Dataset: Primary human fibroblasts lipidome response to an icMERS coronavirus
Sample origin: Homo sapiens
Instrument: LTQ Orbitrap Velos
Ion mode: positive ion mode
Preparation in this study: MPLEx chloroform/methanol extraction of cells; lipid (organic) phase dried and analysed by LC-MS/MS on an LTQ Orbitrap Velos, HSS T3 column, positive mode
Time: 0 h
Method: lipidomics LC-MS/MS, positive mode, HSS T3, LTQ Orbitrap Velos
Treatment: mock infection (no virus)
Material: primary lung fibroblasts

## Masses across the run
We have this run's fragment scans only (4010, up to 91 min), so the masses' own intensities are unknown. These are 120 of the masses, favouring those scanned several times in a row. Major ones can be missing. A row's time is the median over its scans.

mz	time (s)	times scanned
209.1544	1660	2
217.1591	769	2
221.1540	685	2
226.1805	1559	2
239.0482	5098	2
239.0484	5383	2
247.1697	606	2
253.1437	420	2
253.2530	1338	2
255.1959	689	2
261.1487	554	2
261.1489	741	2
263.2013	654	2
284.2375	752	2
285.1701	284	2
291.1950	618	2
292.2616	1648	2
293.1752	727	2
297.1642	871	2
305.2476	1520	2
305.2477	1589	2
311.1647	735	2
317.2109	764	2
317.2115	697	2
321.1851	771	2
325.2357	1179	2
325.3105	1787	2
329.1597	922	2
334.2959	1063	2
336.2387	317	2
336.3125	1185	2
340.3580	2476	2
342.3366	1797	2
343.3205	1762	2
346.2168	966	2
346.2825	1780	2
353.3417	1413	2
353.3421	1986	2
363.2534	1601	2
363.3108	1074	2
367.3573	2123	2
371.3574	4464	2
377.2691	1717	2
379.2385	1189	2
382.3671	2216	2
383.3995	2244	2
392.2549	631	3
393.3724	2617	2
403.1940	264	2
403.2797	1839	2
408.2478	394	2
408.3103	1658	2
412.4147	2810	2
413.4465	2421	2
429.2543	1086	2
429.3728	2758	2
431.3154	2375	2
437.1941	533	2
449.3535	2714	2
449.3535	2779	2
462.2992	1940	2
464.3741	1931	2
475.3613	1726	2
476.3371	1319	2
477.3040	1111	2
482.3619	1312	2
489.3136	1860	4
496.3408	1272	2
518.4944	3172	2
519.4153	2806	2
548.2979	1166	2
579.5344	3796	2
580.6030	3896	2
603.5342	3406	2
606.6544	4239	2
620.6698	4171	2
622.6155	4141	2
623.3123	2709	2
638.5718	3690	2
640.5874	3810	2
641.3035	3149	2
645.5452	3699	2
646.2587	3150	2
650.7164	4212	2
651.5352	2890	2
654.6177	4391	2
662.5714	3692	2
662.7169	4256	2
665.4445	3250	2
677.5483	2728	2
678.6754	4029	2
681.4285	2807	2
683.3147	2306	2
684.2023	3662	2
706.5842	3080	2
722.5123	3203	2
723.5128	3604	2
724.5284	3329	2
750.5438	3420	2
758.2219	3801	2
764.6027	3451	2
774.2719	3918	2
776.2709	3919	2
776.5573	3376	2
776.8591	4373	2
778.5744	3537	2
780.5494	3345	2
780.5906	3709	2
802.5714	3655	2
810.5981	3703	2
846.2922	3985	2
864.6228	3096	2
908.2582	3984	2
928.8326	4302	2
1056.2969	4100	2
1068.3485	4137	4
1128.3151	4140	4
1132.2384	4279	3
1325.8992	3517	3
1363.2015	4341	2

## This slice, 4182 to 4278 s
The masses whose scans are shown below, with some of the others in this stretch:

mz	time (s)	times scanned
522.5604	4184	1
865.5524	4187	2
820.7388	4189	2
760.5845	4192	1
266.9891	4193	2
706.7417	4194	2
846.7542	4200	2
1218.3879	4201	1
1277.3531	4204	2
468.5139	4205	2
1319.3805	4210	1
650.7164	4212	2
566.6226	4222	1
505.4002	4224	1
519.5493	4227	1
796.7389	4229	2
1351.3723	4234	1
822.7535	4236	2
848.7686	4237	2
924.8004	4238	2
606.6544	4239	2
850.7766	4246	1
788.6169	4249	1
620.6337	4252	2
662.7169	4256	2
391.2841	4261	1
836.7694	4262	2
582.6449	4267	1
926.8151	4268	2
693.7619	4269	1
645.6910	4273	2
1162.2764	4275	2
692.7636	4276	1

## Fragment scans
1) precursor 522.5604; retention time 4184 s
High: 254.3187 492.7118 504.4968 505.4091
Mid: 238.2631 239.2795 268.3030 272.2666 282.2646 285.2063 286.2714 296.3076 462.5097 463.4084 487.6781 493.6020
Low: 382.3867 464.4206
Ion formula probably C35H72NO+. A better scan would help confirm this.

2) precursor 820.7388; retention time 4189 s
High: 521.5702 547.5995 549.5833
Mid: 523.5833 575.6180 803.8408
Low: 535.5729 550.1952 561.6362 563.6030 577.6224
The ion is C51H98NO6+. Likely class: Glycerolipids. A better scan would help confirm this.

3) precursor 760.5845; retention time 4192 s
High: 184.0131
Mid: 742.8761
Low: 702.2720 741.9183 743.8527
Ion formula probably C42H83NO8P+. A better scan would help confirm this.

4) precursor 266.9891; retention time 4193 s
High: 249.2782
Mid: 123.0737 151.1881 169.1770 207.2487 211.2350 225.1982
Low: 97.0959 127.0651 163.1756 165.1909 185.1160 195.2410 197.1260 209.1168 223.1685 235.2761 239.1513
Reads as inorganic or metal-containing ion. A better scan would help confirm this.

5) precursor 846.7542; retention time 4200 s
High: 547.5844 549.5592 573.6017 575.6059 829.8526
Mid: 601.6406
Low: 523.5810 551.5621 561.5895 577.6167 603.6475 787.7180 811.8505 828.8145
Ion formula probably C53H100NO6+.

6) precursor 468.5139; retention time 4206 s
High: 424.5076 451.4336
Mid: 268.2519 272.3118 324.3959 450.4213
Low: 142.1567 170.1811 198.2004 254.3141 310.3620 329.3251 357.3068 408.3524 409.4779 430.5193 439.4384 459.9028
The ion is C31H66NO+. A better scan would help confirm this. Some main peaks are unassigned, so the spectrum may be mixed.

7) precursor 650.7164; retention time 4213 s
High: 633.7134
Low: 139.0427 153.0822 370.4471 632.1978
Reads as inorganic or metal-containing ion. A better scan would help confirm this.

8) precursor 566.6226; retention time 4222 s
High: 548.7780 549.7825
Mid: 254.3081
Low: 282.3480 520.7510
Ion formula probably C38H80NO+. A better scan would help confirm this.

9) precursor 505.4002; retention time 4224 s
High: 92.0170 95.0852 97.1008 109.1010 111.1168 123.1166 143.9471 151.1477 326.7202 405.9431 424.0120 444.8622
Ion formula probably C30H53N2O4+.

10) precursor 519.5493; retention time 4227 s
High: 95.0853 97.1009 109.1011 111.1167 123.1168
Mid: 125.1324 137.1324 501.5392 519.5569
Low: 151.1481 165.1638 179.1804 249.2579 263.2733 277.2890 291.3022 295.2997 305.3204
Fragment formulas: 109.1011 C8H13+, 97.1009 C7H13+, 95.0853 C7H11+. Likely formula C36H70O ([M+H]+, ion C36H71O+).
Structure candidates for C36H70O [M+H]+, most likely first: hexatriaconta-27,30-dien-18-ol, CCCCCC=CCC=CCCCCCCCCC(O)CCCCCCCCCCCCCCCCC: 0.11; hexatriacont-27-en-2-one, CCCCCCCCC=CCCCCCCCCCCCCCCCCCCCCCCCCC(C)=O: 0.05; none of these: 0.84

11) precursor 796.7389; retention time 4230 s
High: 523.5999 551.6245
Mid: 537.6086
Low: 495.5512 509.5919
Ion formula probably C49H98NO6+. A better scan would help confirm this.

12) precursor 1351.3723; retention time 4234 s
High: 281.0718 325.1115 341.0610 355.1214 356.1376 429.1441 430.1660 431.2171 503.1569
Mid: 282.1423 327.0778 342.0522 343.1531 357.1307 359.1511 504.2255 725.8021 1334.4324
Reads as siloxane background ion. A better scan would help confirm this.

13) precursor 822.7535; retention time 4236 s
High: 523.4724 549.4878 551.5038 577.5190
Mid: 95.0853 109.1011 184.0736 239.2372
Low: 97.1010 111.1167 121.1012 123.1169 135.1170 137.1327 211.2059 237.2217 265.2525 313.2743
[M+NH4]+ of TG 48:1, C51H96O6 (rule-based lipid annotation). Only the total of carbons and double bonds is known.

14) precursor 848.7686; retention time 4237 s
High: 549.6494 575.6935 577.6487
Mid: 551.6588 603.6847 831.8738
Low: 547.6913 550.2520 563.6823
The ion is C53H102NO6+. A better scan would help confirm this.

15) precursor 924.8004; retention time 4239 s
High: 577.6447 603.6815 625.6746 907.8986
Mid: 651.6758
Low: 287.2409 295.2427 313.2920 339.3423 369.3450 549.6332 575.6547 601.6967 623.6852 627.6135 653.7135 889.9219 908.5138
Ion formula probably C59H106NO6+.

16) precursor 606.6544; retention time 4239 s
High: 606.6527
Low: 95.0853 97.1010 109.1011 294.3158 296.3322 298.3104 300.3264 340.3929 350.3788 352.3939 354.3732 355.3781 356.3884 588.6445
Assigned product ions: 354.3732 C23H48NO+, 298.3104 C19H40NO+. Ion formula probably C41H84NO+.

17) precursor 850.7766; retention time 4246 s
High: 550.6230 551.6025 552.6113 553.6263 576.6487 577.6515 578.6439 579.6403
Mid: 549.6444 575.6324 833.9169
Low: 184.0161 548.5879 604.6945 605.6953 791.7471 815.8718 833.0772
Ion formula probably C53H102NO6+. What was isolated is the M+2 isotope of that ion.

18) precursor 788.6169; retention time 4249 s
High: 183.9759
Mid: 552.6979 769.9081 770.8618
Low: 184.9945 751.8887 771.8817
Ion formula probably C44H87NO8P+. A better scan would help confirm this.

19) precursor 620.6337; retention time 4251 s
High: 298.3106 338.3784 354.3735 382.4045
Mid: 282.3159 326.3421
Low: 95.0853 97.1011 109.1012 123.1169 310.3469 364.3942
The ion is C41H82NO2+.

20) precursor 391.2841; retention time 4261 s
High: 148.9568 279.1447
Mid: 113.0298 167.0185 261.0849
Ion formula probably C24H39O4+. A better scan would help confirm this. Some main peaks are unassigned, so the spectrum may be mixed.

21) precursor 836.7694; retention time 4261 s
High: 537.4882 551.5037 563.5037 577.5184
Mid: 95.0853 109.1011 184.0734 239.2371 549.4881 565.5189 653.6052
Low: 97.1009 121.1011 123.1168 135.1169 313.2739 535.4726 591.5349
Level 3: TG 49:1 | C52H98O6 | [M+NH4]+.

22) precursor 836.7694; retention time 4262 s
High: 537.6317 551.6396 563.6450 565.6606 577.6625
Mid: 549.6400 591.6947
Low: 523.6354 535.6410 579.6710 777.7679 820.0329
The ion is C52H102NO6+. A better scan would help confirm this.

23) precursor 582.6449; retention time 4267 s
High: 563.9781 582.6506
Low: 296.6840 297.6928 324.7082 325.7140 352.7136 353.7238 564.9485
Reads as inorganic or metal-containing ion.

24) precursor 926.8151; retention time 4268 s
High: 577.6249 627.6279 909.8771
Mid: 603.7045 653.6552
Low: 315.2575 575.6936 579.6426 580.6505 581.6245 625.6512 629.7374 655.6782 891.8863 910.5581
Ion formula probably C59H108NO6+.

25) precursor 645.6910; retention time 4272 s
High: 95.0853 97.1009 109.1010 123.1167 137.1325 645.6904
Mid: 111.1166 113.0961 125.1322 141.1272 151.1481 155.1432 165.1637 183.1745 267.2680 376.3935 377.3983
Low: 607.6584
Ion formula probably C45H89O+.

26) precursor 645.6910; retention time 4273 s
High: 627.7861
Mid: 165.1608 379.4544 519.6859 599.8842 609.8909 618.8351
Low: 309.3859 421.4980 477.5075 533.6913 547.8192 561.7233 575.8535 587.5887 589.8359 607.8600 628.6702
Reads as inorganic or metal-containing ion.

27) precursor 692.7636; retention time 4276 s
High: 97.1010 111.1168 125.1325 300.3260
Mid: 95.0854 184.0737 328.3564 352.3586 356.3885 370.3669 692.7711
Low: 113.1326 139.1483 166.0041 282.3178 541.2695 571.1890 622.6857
Tentative formulas, best first: C47H98NO+ 0.61. If C47H98NO+: assigned product ions: 125.1325 C9H17+, 111.1168 C8H15+, 97.1010 C7H13+.

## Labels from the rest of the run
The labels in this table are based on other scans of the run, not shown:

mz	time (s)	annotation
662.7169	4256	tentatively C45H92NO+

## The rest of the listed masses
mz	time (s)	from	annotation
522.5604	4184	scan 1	tentatively C35H72NO+
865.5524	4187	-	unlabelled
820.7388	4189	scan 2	probably C51H98NO6+
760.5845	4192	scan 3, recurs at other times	tentatively C42H83NO8P+ (perhaps background, or a peak's tail)
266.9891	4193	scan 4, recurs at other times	probably an inorganic or metal-containing ion (perhaps background, or a peak's tail)
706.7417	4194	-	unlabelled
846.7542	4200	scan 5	tentatively C53H100NO6+
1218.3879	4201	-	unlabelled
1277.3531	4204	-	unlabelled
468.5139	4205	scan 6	probably C31H66NO+ (the spectrum may be mixed)
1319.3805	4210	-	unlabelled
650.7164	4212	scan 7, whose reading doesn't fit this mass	unlabelled
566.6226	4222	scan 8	tentatively C38H80NO+
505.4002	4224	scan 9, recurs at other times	tentatively C30H53N2O4+ (perhaps background, or a peak's tail)
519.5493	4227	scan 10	probably C36H70O [M+H]+
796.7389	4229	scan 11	tentatively C49H98NO6+
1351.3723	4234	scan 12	probably a siloxane background ion
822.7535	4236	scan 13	TG 48:1, C51H96O6 [M+NH4]+
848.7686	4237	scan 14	probably C53H102NO6+
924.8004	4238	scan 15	tentatively C59H106NO6+
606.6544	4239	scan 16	tentatively C41H84NO+
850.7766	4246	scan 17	perhaps an isotope peak of C53H102NO6+
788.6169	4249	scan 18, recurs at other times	tentatively C44H87NO8P+ (perhaps background, or a peak's tail)
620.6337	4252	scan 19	C41H82NO2+
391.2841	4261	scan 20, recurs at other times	tentatively C24H39O4+ (the spectrum may be mixed) (perhaps background, or a peak's tail)
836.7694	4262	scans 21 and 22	TG 49:1, C52H98O6 [M+NH4]+
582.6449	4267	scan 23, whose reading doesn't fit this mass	unlabelled
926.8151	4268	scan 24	tentatively C59H108NO6+
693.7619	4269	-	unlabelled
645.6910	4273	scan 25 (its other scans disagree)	tentatively C45H89O+
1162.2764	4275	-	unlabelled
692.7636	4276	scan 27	unlabelled